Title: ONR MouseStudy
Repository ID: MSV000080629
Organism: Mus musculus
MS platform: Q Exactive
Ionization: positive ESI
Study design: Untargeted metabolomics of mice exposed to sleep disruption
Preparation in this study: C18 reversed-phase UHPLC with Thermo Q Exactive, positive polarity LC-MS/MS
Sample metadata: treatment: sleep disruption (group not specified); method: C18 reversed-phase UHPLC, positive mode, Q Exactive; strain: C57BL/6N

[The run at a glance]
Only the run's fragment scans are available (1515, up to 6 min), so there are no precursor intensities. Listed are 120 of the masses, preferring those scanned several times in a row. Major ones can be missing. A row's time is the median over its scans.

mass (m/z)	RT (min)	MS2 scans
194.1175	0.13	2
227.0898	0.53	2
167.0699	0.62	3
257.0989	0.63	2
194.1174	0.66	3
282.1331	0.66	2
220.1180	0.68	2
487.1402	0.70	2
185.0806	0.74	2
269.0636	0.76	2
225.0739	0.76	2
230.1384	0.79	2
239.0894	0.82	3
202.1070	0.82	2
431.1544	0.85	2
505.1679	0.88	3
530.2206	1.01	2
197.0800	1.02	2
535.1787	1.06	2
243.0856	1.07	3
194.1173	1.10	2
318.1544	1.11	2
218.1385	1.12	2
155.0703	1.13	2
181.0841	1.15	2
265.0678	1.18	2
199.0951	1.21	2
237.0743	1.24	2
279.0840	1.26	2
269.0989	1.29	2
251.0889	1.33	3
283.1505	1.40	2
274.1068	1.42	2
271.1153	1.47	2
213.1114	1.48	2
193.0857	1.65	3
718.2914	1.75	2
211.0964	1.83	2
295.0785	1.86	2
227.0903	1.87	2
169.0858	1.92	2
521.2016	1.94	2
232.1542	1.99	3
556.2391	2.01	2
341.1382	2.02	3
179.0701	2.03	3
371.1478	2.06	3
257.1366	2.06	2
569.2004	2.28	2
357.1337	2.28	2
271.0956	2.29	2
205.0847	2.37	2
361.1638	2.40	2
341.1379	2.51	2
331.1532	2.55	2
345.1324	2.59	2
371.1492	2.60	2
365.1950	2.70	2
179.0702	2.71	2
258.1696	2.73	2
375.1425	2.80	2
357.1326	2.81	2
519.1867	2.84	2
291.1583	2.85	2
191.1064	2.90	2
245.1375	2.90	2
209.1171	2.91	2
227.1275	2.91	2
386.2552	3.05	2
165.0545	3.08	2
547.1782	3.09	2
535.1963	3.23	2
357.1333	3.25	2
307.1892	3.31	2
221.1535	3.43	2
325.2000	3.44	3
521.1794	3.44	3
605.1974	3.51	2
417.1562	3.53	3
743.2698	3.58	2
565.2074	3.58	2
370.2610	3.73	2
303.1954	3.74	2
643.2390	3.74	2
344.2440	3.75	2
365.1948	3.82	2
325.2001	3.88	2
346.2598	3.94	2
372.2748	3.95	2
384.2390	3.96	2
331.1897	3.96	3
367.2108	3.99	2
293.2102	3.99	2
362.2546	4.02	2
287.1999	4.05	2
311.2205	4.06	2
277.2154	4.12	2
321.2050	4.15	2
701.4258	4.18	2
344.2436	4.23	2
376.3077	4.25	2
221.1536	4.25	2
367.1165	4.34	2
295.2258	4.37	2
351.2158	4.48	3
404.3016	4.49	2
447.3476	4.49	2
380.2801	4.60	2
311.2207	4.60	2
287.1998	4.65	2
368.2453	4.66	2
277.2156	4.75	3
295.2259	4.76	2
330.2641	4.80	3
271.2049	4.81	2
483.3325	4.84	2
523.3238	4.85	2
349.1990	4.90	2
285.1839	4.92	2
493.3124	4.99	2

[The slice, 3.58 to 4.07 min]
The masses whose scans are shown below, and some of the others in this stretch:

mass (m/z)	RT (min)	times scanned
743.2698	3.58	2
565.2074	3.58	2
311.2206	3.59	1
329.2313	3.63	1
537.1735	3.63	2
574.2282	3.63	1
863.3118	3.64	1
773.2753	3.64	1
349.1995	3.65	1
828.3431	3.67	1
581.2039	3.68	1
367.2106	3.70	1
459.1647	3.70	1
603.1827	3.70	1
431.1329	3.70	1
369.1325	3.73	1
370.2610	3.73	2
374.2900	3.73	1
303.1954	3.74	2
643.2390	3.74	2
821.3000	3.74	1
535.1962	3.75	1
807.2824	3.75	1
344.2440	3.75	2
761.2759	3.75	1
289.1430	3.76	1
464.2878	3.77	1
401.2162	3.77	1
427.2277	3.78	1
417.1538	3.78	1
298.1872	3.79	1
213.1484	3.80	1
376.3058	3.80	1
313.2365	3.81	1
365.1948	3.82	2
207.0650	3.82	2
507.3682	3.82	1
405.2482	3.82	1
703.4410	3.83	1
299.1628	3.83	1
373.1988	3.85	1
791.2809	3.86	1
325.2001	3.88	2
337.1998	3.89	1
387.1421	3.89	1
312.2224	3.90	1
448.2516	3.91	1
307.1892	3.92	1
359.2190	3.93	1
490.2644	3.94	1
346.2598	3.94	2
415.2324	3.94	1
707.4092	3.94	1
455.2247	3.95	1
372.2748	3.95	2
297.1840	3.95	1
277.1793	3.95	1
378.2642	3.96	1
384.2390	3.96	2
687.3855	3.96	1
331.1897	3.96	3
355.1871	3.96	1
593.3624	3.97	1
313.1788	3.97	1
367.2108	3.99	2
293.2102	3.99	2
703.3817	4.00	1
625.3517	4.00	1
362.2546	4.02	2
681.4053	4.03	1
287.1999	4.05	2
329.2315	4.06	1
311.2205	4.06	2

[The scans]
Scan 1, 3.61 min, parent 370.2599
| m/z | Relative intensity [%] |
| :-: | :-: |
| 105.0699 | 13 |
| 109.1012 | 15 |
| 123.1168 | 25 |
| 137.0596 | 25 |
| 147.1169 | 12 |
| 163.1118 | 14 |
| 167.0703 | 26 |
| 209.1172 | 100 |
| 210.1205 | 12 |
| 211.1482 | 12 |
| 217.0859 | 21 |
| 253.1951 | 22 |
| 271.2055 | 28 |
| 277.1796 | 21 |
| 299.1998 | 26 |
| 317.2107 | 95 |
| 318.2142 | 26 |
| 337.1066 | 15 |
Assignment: Ion C20H36NO5+, likely [M+NH4]+ of C20H32O5; structure open. A better scan would help confirm this. (p = 0.80).
Peak formulas, by exact mass: 105.0699 C8H9+; 109.1012 C8H13+; 123.1168 C9H15+; 147.1169 C11H15+; 163.1118 C11H15O+; 167.0703 C9H11O3+; 209.1172 C12H17O3+; 253.1951 C19H25+; 271.2055 C19H27O+; 277.1796 C17H25O3+; 299.1998 C20H27O2+; 317.2107 C20H29O3+ loss of 2 H2O + NH3

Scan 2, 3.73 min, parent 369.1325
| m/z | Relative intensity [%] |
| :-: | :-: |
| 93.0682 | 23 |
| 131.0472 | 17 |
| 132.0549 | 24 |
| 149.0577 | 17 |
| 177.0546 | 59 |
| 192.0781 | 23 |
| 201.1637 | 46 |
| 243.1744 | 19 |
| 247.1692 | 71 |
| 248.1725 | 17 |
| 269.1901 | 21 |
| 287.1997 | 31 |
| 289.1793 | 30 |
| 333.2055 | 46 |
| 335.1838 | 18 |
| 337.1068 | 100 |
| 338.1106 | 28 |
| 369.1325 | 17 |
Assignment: Ion formula C21H21O6+; adduct and structure open. A better scan would help confirm this. Much of the strong signal is not assigned to this ion.

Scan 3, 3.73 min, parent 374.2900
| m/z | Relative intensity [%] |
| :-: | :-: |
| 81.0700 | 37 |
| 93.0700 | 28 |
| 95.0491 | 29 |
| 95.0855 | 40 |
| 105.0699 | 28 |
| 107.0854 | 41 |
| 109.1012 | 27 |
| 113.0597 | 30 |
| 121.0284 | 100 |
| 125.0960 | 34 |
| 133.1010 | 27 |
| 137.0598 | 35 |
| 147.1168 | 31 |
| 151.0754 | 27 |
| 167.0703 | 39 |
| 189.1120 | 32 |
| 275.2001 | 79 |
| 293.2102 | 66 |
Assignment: Ion C20H40NO5+, likely [M+NH4]+ of C20H36O5; structure open. (p = 0.77).
Peak formulas, by exact mass: 81.0700 C6H9+; 93.0700 C7H9+; 95.0491 C6H7O+; 95.0855 C7H11+; 105.0699 C8H9+; 107.0854 C8H11+; 109.1012 C8H13+; 113.0597 C6H9O2+; 121.0284 C7H5O2+; 125.0960 C8H13O+; 133.1010 C10H13+; 147.1168 C11H15+; 151.0754 C9H11O2+; 167.0703 C9H11O3+; 189.1120 C9H17O4+; 275.2001 C18H27O2+; 293.2102 C18H29O3+

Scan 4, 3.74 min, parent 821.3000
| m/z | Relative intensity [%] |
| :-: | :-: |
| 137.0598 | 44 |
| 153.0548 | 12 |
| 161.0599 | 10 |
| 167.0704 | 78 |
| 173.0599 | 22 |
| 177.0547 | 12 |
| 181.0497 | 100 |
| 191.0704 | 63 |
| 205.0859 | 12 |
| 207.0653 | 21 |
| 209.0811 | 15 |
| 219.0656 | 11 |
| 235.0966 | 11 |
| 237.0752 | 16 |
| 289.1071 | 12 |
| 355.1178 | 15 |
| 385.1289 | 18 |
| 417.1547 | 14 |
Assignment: Best ion formula, uncertain: C43H49O16+. (p = 0.78).
Peak formulas, by exact mass: 153.0548 C8H9O3+; 161.0599 C10H9O2+; 167.0704 C9H11O3+; 173.0599 C11H9O2+; 177.0547 C10H9O3+; 181.0497 C9H9O4+; 191.0704 C11H11O3+; 205.0859 C12H13O3+; 207.0653 C11H11O4+; 209.0811 C11H13O4+; 219.0656 C12H11O4+; 235.0966 C13H15O4+; 237.0752 C12H13O5+; 289.1071 C16H17O5+; 355.1178 C20H19O6+; 385.1289 C21H21O7+; 417.1547 C22H25O8+

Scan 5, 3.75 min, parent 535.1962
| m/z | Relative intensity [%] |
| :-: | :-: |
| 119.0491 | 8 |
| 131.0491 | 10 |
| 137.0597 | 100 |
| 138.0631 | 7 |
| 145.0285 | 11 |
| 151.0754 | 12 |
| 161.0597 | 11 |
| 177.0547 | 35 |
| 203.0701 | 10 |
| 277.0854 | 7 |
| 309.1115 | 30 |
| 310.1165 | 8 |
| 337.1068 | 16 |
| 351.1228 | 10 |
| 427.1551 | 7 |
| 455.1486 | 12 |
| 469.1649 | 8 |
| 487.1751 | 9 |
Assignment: Ion C30H31O9+, likely [M+H]+ of C30H30O9; structure open. (p = 0.80).
Peak formulas, by exact mass: 119.0491 C8H7O+; 131.0491 C9H7O+; 145.0285 C9H5O2+; 151.0754 C9H11O2+; 161.0597 C10H9O2+; 177.0547 C10H9O3+; 203.0701 C12H11O3+; 277.0854 C18H13O3+; 309.1115 C19H17O4+; 337.1068 C20H17O5+; 351.1228 C21H19O5+; 427.1551 C27H23O5+; 455.1486 C28H23O6+; 469.1649 C29H25O6+; 487.1751 C29H27O7+ loss of CH4O2
Candidates for C30H30O9 [M+H]+, with the chance of each: COC(=O)C=Cc1ccc(OC(CO)C(Oc2ccc(C=CC(=O)OC)cc2)c2ccc(O)c(OC)c2)cc1 (0.17); something else (0.83)

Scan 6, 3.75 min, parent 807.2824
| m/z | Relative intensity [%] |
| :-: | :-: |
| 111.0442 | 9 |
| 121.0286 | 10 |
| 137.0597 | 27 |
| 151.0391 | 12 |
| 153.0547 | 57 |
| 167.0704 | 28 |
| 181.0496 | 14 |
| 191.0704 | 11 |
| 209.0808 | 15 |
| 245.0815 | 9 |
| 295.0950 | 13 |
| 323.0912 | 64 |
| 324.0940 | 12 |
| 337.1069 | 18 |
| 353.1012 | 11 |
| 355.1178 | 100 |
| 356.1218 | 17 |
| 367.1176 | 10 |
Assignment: Low-mass fragments fit 153.0547 C8H9O3+, 111.0442 C6H7O2+.

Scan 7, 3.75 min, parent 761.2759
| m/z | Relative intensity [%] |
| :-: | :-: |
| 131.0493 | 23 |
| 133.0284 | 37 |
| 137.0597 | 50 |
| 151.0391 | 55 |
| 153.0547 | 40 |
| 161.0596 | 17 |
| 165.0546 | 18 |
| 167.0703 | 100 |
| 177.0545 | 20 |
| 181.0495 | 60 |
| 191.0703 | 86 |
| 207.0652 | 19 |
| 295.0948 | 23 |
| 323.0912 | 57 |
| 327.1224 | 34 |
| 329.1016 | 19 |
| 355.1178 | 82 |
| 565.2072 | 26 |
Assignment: Ion C41H45O14+, likely [M+H]+ of C41H44O14; structure open. (p = 0.77).
Peak formulas, by exact mass: 131.0493 C9H7O+; 133.0284 C8H5O2+; 151.0391 C8H7O3+; 153.0547 C8H9O3+; 161.0596 C10H9O2+; 165.0546 C9H9O3+; 167.0703 C9H11O3+; 177.0545 C10H9O3+; 181.0495 C9H9O4+; 191.0703 C11H11O3+; 207.0652 C11H11O4+; 323.0912 C19H15O5+; 327.1224 C19H19O5+; 329.1016 C18H17O6+; 355.1178 C20H19O6+; 565.2072 C31H33O10+

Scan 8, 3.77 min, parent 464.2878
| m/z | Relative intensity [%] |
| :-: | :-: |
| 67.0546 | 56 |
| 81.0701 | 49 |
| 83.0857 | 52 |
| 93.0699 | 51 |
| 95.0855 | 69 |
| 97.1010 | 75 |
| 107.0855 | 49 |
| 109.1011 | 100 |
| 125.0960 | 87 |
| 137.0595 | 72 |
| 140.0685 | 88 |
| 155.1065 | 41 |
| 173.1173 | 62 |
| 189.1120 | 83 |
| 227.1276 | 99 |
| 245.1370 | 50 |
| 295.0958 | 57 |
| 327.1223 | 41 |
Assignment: Low-mass fragments fit 109.1011 C8H13+, 107.0855 C8H11+, 97.1010 C7H13+, 95.0855 C7H11+, 93.0699 C7H9+, 83.0857 C6H11+, 81.0701 C6H9+, 67.0546 C5H7+.

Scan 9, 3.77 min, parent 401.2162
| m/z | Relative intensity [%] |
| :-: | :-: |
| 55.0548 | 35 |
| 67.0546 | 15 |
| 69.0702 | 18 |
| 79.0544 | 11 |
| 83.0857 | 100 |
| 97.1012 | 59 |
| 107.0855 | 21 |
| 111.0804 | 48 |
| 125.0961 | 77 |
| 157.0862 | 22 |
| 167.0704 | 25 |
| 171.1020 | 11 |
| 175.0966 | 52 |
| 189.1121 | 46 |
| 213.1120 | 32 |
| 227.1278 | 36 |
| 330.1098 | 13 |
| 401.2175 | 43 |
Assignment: Best ion formula, uncertain: C20H33O8+. (p = 0.70).
Peak formulas, by exact mass: 55.0548 C4H7+; 67.0546 C5H7+; 69.0702 C5H9+; 79.0544 C6H7+; 83.0857 C6H11+; 97.1012 C7H13+; 107.0855 C8H11+; 111.0804 C7H11O+; 125.0961 C8H13O+; 157.0862 C8H13O3+; 167.0704 C9H11O3+; 171.1020 C9H15O3+; 175.0966 C8H15O4+; 189.1121 C9H17O4+; 213.1120 C11H17O4+; 227.1278 C12H19O4+; 401.2175 precursor

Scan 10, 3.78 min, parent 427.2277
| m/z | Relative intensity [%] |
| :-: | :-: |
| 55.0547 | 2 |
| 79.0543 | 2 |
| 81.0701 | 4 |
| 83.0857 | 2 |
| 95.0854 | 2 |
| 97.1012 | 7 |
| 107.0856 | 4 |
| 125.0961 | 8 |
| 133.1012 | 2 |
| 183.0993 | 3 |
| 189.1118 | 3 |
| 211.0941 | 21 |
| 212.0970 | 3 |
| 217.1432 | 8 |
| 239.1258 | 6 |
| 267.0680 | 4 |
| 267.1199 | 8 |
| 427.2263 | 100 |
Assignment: Low-mass fragments fit 133.1012 C10H13+, 125.0961 C8H13O+, 107.0856 C8H11+, 97.1012 C7H13+, 95.0854 C7H11+, 83.0857 C6H11+, 81.0701 C6H9+, 79.0543 C6H7+, 55.0547 C4H7+.

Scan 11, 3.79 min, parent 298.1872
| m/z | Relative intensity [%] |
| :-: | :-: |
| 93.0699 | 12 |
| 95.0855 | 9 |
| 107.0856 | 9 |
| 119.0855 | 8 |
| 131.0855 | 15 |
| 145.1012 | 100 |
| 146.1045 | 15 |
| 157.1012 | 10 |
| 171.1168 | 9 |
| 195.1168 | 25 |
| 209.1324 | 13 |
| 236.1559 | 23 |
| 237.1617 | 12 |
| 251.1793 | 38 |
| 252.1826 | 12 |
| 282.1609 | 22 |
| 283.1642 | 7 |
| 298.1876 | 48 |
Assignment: Best ion formula, uncertain: C20H25O2+. What was isolated is the M+1 isotope of that ion. (p = 0.64)

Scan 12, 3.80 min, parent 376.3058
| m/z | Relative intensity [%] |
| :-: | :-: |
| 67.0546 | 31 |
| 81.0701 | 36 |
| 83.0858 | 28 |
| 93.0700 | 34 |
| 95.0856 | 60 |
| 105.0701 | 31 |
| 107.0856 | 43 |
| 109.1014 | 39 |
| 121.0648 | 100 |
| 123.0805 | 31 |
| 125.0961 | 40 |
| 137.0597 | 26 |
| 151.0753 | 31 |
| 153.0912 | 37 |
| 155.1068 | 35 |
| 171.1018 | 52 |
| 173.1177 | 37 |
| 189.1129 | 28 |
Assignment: Best ion formula, uncertain: C20H42NO5+. A better scan would help confirm this. (p = 0.69).
Peak formulas, by exact mass: 67.0546 C5H7+; 81.0701 C6H9+; 83.0858 C6H11+; 93.0700 C7H9+; 95.0856 C7H11+; 105.0701 C8H9+; 107.0856 C8H11+; 109.1014 C8H13+; 121.0648 C8H9O+; 123.0805 C8H11O+; 125.0961 C8H13O+; 151.0753 C9H11O2+; 153.0912 C9H13O2+; 155.1068 C9H15O2+; 171.1018 C9H15O3+; 173.1177 C9H17O3+; 189.1129 C9H17O4+
Candidates for C20H38O5 [M+NH4]+, with the chance of each: 3-(10-hydroxydecanoyloxy)decanoic acid, CCCCCCCC(CC(=O)O)OC(=O)CCCCCCCCCO (0.19); something else (0.81)

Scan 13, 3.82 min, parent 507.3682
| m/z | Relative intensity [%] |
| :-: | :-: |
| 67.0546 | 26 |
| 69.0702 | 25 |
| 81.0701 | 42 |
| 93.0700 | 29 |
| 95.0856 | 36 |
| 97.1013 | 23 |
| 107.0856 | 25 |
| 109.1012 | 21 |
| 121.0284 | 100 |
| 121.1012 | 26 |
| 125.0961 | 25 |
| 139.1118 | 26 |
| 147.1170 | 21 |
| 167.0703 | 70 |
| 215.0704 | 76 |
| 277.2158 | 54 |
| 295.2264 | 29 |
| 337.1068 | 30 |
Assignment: Ion formula C30H51O6+; adduct and structure open. A better scan would help confirm this. (p = 0.94).
Peak formulas, by exact mass: 67.0546 C5H7+; 69.0702 C5H9+; 81.0701 C6H9+; 93.0700 C7H9+; 95.0856 C7H11+; 97.1013 C7H13+; 107.0856 C8H11+; 109.1012 C8H13+; 121.0284 C7H5O2+; 121.1012 C9H13+; 125.0961 C8H13O+; 139.1118 C9H15O+; 147.1170 C11H15+; 167.0703 C9H11O3+; 215.0704 C13H11O3+; 277.2158 C18H29O2+; 295.2264 C18H31O3+

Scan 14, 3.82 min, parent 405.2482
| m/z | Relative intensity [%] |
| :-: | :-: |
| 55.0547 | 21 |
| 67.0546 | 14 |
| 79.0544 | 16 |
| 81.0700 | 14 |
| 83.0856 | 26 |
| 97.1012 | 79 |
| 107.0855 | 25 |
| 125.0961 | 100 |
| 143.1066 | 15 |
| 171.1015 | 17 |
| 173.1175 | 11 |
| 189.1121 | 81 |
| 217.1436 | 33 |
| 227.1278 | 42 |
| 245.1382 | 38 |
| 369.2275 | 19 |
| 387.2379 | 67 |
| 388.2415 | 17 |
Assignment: Best ion formula, uncertain: C20H37O8+.
Peak formulas, by exact mass: 55.0547 C4H7+; 67.0546 C5H7+; 79.0544 C6H7+; 81.0700 C6H9+; 83.0856 C6H11+; 97.1012 C7H13+; 107.0855 C8H11+; 125.0961 C8H13O+; 143.1066 C8H15O2+; 171.1015 C9H15O3+; 173.1175 C9H17O3+; 189.1121 C9H17O4+; 217.1436 C11H21O4+; 227.1278 C12H19O4+; 245.1382 C12H21O5+; 369.2275 C20H33O6+ loss of 2 H2O; 387.2379 C20H35O7+ loss of H2O

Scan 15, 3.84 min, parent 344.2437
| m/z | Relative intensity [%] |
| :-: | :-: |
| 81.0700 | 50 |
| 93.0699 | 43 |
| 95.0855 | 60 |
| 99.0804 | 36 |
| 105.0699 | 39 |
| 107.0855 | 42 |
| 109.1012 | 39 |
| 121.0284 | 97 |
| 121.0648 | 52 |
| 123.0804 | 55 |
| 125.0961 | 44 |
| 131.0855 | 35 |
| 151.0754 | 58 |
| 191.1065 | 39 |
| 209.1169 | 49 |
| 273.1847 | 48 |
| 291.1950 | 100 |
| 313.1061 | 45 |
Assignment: Ion C18H34NO5+, likely [M+NH4]+ of C18H30O5; structure open. A better scan would help confirm this. (p = 0.77).
Peak formulas, by exact mass: 81.0700 C6H9+; 93.0699 C7H9+; 95.0855 C7H11+; 99.0804 C6H11O+; 105.0699 C8H9+; 107.0855 C8H11+; 109.1012 C8H13+; 121.0284 C7H5O2+; 121.0648 C8H9O+; 123.0804 C8H11O+; 125.0961 C8H13O+; 131.0855 C10H11+; 151.0754 C9H11O2+; 273.1847 C18H25O2+; 291.1950 C18H27O3+ loss of 2 H2O + NH3

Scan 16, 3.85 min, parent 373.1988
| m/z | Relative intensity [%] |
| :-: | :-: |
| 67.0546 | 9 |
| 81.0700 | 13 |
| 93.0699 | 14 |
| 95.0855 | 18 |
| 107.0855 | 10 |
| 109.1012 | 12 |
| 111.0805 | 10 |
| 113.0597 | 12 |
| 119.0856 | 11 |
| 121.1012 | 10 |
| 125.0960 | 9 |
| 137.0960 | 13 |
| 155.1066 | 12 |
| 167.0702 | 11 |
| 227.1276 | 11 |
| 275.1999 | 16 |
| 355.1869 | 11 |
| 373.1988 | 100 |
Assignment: Ion C20H30NaO5+, likely [M+Na]+ of C20H30O5; structure open. A better scan would help confirm this. (p = 0.79).
Peak formulas, by exact mass: 67.0546 C5H7+; 81.0700 C6H9+; 93.0699 C7H9+; 95.0855 C7H11+; 107.0855 C8H11+; 109.1012 C8H13+; 111.0805 C7H11O+; 113.0597 C6H9O2+; 119.0856 C9H11+; 121.1012 C9H13+; 125.0960 C8H13O+; 137.0960 C9H13O+; 155.1066 C9H15O2+; 167.0702 C9H11O3+; 227.1276 C12H19O4+; 275.1999 C18H27O2+ loss of C2H3NaO3; 355.1869 C20H28NaO4+ loss of H2O; 373.1988 precursor

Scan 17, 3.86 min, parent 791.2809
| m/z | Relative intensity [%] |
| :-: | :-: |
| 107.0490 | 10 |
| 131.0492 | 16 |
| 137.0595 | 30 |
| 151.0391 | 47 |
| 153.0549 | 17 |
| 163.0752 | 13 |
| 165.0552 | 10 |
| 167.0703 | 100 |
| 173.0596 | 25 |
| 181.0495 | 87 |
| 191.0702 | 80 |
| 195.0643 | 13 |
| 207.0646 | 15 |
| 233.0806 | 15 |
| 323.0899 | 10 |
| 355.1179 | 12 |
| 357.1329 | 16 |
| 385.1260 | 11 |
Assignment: Low-mass fragments fit 153.0549 C8H9O3+.

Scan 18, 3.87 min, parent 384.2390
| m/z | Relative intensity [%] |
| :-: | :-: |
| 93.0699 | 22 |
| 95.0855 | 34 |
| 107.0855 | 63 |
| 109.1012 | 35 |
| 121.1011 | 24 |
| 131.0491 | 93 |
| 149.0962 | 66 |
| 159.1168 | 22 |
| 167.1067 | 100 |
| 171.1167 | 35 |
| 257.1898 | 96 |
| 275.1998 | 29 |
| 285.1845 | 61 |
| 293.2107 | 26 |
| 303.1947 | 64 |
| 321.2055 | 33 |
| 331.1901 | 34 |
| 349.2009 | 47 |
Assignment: Ion C20H34NO6+, likely [M+NH4]+ of C20H30O6; structure open. (p = 0.85).
Peak formulas, by exact mass: 93.0699 C7H9+; 95.0855 C7H11+; 107.0855 C8H11+; 109.1012 C8H13+; 121.1011 C9H13+; 131.0491 C9H7O+; 149.0962 C10H13O+; 159.1168 C12H15+; 167.1067 C10H15O2+; 171.1167 C13H15+; 257.1898 C18H25O+; 275.1998 C18H27O2+; 285.1845 C19H25O2+; 293.2107 C18H29O3+ loss of C2H5NO3; 303.1947 C19H27O3+; 321.2055 C19H29O4+ loss of CH5NO2; 331.1901 C20H27O4+ loss of 2 H2O + NH3; 349.2009 C20H29O5+ loss of H2O + NH3

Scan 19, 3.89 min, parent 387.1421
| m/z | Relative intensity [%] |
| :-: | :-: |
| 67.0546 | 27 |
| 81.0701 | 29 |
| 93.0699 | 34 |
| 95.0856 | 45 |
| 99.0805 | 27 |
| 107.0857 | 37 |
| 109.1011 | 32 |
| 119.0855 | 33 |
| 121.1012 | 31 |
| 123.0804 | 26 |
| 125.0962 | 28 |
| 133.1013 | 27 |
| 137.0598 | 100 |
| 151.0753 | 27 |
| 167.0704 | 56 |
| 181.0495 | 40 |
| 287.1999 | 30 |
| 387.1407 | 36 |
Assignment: Best ion formula, uncertain: C21H23O7+. A better scan would help confirm this. (p = 0.90).
Peak formulas, by exact mass: 67.0546 C5H7+; 81.0701 C6H9+; 93.0699 C7H9+; 95.0856 C7H11+; 99.0805 C6H11O+; 107.0857 C8H11+; 109.1011 C8H13+; 119.0855 C9H11+; 121.1012 C9H13+; 123.0804 C8H11O+; 125.0962 C8H13O+; 133.1013 C10H13+; 151.0753 C9H11O2+; 167.0704 C9H11O3+; 181.0495 C9H9O4+; 387.1407 precursor

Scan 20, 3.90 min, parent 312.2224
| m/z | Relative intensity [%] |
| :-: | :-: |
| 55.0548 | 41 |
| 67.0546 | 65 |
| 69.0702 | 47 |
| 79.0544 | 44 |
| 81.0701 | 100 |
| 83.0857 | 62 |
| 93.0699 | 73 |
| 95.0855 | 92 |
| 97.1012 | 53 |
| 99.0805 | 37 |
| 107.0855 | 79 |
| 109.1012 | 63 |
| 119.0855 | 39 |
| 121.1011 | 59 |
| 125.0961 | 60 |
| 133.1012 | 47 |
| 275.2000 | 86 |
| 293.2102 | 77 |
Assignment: Best ion formula, uncertain: C16H32NaO4+. What was isolated is the M+1 isotope of that ion. (p = 0.72)

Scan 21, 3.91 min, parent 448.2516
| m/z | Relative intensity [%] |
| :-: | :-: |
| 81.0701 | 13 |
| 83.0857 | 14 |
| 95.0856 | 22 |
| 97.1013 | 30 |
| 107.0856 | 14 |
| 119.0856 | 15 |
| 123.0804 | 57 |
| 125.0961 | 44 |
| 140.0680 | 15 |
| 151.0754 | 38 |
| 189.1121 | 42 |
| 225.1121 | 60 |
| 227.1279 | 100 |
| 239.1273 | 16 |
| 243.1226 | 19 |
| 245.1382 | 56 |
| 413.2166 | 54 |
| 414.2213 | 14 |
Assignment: Best ion formula, uncertain: C21H38NO9+.
Peak formulas, by exact mass: 81.0701 C6H9+; 83.0857 C6H11+; 95.0856 C7H11+; 97.1013 C7H13+; 107.0856 C8H11+; 119.0856 C9H11+; 123.0804 C8H11O+; 125.0961 C8H13O+; 151.0754 C9H11O2+; 189.1121 C9H17O4+; 225.1121 C12H17O4+; 227.1279 C12H19O4+; 239.1273 C13H19O4+; 243.1226 C12H19O5+; 245.1382 C12H21O5+; 413.2166 C21H33O8+ loss of H2O + NH3

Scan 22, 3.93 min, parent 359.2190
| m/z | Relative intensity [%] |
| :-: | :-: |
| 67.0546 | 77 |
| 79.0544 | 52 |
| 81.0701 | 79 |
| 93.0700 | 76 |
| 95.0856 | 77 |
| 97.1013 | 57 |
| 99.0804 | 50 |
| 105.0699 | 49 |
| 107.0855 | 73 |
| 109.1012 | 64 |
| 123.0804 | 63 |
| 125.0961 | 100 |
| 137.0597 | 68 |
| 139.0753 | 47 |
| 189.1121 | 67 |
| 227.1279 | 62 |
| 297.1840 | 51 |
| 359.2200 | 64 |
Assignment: Best ion formula, uncertain: C20H32NaO4+. (p = 0.86).
Peak formulas, by exact mass: 67.0546 C5H7+; 79.0544 C6H7+; 81.0701 C6H9+; 93.0700 C7H9+; 95.0856 C7H11+; 97.1013 C7H13+; 99.0804 C6H11O+; 105.0699 C8H9+; 107.0855 C8H11+; 109.1012 C8H13+; 123.0804 C8H11O+; 125.0961 C8H13O+; 139.0753 C8H11O2+; 189.1121 C9H17O4+; 227.1279 C12H19O4+; 359.2200 precursor
Candidates for C20H32O4 [M+Na]+, with the chance of each: Prostaglandin A1, CCCCCC(O)C=CC1C=CC(=O)C1CCCCCCC(=O)O (0.11); something else (0.89)

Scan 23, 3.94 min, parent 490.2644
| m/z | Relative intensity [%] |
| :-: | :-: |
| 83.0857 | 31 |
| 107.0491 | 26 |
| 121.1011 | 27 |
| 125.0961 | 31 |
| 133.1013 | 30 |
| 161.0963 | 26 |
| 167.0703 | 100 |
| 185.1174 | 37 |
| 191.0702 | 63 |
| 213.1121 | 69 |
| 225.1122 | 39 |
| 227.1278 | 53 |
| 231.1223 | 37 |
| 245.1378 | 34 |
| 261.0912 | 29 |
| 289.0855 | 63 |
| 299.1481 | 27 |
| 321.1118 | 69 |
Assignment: Low-mass fragments fit 133.1013 C10H13+, 125.0961 C8H13O+, 121.1011 C9H13+, 83.0857 C6H11+.

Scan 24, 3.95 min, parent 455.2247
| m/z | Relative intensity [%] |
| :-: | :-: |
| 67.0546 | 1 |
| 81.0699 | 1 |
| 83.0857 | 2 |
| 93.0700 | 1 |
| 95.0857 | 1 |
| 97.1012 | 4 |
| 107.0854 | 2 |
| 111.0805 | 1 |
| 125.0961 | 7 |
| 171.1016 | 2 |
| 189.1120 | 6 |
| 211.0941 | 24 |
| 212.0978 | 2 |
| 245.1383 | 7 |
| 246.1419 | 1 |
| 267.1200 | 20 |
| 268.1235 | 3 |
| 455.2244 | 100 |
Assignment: Best ion formula, uncertain: C21H36NaO9+.
Peak formulas, by exact mass: 67.0546 C5H7+; 81.0699 C6H9+; 83.0857 C6H11+; 93.0700 C7H9+; 95.0857 C7H11+; 97.1012 C7H13+; 107.0854 C8H11+; 111.0805 C7H11O+; 125.0961 C8H13O+; 171.1016 C9H15O3+; 189.1120 C9H17O4+; 211.0941 C9H16NaO4+; 245.1383 C12H21O5+; 267.1200 C12H20NaO5+; 455.2244 precursor

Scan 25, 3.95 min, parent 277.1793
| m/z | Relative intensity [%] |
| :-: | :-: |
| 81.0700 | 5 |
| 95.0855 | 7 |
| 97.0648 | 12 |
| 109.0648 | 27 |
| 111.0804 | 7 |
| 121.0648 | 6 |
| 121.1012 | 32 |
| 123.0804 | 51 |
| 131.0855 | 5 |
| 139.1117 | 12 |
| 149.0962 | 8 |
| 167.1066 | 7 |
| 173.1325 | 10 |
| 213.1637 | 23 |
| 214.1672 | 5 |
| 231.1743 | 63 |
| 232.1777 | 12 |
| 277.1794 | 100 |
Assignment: Tentatively 13-Keto-8(14)-Podocarpen-18-oic acid, CC1(C(=O)O)CCCC2(C)C3CCC(=O)C=C3CCC12 (C17H24O3, [M+H]+). (p = 0.61).
Peak formulas, by exact mass: 81.0700 C6H9+; 95.0855 C7H11+; 97.0648 C6H9O+; 109.0648 C7H9O+; 111.0804 C7H11O+; 121.0648 C8H9O+; 121.1012 C9H13+; 123.0804 C8H11O+; 131.0855 C10H11+; 139.1117 C9H15O+; 149.0962 C10H13O+; 167.1066 C10H15O2+; 173.1325 C13H17+; 213.1637 C16H21+ loss of CH2O2 + H2O; 231.1743 C16H23O+ loss of CH2O2; 277.1794 precursor
Candidates for C17H24O3 [M+H]+, with the chance of each: 13-Keto-8(14)-Podocarpen-18-oic acid, CC1(C(=O)O)CCCC2(C)C3CCC(=O)C=C3CCC12 (0.61); CC1(C(=O)O)CCC2C(CCC3=CC(=O)CCC32C)C1 (0.04); CC(C)=C1CC(C)(C(=O)O)C23CCCC12CC(=O)CC3 (0.03); something else (0.32)

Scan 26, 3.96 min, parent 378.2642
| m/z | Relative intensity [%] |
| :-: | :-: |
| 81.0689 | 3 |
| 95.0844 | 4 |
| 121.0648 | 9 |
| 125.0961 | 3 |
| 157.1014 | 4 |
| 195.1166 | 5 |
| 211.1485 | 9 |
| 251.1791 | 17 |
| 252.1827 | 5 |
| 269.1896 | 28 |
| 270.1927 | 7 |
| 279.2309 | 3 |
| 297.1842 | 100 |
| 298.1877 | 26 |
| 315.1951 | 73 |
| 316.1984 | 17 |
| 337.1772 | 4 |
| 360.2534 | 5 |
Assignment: Ion C22H36NO4+, likely [M+NH4]+ of C22H32O4; structure open. (p = 0.87). Likely class: Prenol lipids.
Peak formulas, by exact mass: 121.0648 C8H9O+; 195.1166 C15H15+; 251.1791 C19H23+; 269.1896 C19H25O+; 297.1842 C20H25O2+; 315.1951 C20H27O3+; 360.2534 C22H34NO3+ loss of H2O

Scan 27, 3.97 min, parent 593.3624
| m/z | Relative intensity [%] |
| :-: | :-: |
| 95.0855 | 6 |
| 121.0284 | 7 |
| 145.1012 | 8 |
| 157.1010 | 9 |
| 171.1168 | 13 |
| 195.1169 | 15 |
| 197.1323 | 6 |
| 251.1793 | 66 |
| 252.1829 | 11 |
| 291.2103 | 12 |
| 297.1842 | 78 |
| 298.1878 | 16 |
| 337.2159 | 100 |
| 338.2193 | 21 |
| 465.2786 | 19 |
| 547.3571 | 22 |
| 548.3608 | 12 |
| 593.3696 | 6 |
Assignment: Possibly a dimer of the ion at 297.1842. Precursor loses CH2O2 to 547.3571. Low-mass fragments fit 171.1168 C13H15+, 157.1010 C12H13+, 145.1012 C11H13+, 95.0855 C7H11+.

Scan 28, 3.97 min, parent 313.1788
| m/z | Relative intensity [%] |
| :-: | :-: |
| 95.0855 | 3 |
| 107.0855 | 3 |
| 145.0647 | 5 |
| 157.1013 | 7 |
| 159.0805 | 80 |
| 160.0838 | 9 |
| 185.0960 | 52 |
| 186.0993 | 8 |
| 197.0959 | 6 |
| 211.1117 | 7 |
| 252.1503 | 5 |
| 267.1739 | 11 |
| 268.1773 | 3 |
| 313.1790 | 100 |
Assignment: Ion C20H25O3+, likely [M+H]+ of C20H24O3; structure open. (p = 0.82). Likely class: Prenol lipids.
Peak formulas, by exact mass: 145.0647 C10H9O+; 157.1013 C12H13+; 159.0805 C11H11O+; 185.0960 C13H13O+; 197.0959 C14H13O+; 211.1117 C15H15O+; 267.1739 C19H23O+ loss of CH2O2; 313.1790 precursor
Candidates, with the chance of each: C=C(C)c1ccc2c(c1)C(=O)CC1C(C)(C(=O)O)CCCC21C as [M+H]+ (in silico) (0.09); 15-Hydroxy-7-oxodehydroabietic acid, CC(C)(O)c1ccc2c(c1)C(=O)CC1C(C)(C(=O)O)CCCC21C as [M+H-H2O]+ (0.08); something else (0.83)

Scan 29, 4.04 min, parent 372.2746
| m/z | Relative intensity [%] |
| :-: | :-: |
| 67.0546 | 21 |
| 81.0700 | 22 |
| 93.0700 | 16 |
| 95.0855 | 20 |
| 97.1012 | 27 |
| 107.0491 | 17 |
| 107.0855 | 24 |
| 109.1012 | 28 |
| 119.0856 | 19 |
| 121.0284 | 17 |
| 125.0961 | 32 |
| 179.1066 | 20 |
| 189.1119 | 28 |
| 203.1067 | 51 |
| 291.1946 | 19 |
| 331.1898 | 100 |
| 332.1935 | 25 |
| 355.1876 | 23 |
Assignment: Ion C20H38NO5+, likely [M+NH4]+ of C20H34O5; structure open. A better scan would help confirm this. (p = 0.80).
Peak formulas, by exact mass: 67.0546 C5H7+; 81.0700 C6H9+; 93.0700 C7H9+; 95.0855 C7H11+; 97.1012 C7H13+; 107.0491 C7H7O+; 107.0855 C8H11+; 109.1012 C8H13+; 119.0856 C9H11+; 121.0284 C7H5O2+; 125.0961 C8H13O+; 179.1066 C11H15O2+; 189.1119 C9H17O4+; 203.1067 C13H15O2+; 291.1946 C18H27O3+
Candidates for C20H34O5 [M+NH4]+, with the chance of each: 13,14-dihydro-15-keto-PGF2alpha (LMFA03010027), CCCCCC(=O)CCC1C(O)CC(O)C1CC=CCCCC(=O)O (0.30); something else (0.70)

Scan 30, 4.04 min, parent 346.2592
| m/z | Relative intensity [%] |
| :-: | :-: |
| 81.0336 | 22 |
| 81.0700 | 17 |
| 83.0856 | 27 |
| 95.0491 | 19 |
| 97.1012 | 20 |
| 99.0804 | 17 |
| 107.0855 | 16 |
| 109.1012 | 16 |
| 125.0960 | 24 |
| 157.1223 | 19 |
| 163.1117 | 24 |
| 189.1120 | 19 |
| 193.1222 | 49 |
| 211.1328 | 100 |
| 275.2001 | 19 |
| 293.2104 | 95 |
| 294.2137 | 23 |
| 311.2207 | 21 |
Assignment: Ion C18H36NO5+, likely [M+NH4]+ of C18H32O5; structure open. (p = 0.98).
Peak formulas, by exact mass: 81.0336 C5H5O+; 81.0700 C6H9+; 83.0856 C6H11+; 95.0491 C6H7O+; 97.1012 C7H13+; 99.0804 C6H11O+; 107.0855 C8H11+; 109.1012 C8H13+; 125.0960 C8H13O+; 157.1223 C9H17O2+; 163.1117 C11H15O+; 189.1120 C9H17O4+; 275.2001 C18H27O2+; 293.2104 C18H29O3+ loss of 2 H2O + NH3; 311.2207 C18H31O4+ loss of H2O + NH3

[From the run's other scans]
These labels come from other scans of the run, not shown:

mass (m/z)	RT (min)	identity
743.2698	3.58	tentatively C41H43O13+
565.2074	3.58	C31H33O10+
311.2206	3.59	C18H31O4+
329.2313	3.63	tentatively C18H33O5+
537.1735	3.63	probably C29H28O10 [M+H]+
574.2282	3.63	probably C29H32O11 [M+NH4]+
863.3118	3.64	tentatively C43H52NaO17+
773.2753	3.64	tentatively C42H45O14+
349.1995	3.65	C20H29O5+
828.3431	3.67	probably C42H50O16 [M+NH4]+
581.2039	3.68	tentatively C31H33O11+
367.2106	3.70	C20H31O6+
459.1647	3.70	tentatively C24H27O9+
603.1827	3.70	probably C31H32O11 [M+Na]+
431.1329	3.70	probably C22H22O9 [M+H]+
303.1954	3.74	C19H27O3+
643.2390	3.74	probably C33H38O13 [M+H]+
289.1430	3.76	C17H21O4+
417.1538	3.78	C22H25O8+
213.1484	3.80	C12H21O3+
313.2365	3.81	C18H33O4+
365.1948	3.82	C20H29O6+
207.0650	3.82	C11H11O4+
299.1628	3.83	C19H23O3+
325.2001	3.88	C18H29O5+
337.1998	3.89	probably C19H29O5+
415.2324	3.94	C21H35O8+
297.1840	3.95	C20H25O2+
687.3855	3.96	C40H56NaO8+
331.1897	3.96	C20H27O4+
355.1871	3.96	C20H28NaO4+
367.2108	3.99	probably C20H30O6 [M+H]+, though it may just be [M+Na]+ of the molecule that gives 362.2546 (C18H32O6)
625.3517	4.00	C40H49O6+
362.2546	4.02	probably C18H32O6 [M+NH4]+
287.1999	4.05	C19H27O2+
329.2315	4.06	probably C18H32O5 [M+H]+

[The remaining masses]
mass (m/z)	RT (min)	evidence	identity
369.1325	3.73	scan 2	probably C21H21O6+ (the spectrum may be mixed)
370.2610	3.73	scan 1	probably C20H32O5 [M+NH4]+
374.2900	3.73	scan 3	probably C20H36O5 [M+NH4]+
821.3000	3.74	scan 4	tentatively C43H49O16+
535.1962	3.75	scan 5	probably C30H30O9 [M+H]+
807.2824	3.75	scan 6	unlabelled
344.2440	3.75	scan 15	probably C18H30O5 [M+NH4]+
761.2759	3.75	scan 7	probably C41H44O14 [M+H]+
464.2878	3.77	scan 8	unlabelled
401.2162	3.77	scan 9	tentatively C20H33O8+
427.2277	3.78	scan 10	unlabelled
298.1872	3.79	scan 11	perhaps an isotope peak of C20H25O2+
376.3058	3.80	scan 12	tentatively C20H42NO5+
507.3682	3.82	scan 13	probably C30H51O6+
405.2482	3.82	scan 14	tentatively C20H37O8+
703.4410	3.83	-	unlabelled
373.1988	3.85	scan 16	probably C20H30O5 [M+Na]+
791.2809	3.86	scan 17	unlabelled
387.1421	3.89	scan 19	tentatively C21H23O7+
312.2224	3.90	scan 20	perhaps an isotope peak of C16H32NaO4+
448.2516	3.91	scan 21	tentatively C21H38NO9+
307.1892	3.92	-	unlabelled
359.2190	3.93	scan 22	tentatively C20H32NaO4+
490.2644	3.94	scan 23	unlabelled
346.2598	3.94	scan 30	probably C18H32O5 [M+NH4]+
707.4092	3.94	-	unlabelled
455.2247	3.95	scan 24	tentatively C21H36NaO9+
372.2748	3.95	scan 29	probably C20H34O5 [M+NH4]+
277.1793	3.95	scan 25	tentatively 13-Keto-8(14)-Podocarpen-18-oic acid, C17H24O3 [M+H]+
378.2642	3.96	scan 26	probably C22H32O4 [M+NH4]+
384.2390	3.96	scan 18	probably C20H30O6 [M+NH4]+
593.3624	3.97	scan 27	unlabelled
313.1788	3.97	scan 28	probably C20H24O3 [M+H]+
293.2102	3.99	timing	probably [M+H-2H2O]+ of the molecule that gives 329.2315 (C18H32O5)
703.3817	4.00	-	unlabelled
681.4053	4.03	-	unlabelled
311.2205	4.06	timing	probably [M+H-H2O]+ of the molecule that gives 329.2315 (C18H32O5)

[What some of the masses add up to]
- At 4.06 min, 3 masses probably come from one molecule, C18H32O5: 329.2315 [M+H]+, 311.2205 [M+H-H2O]+ and 293.2102 [M+H-2H2O]+.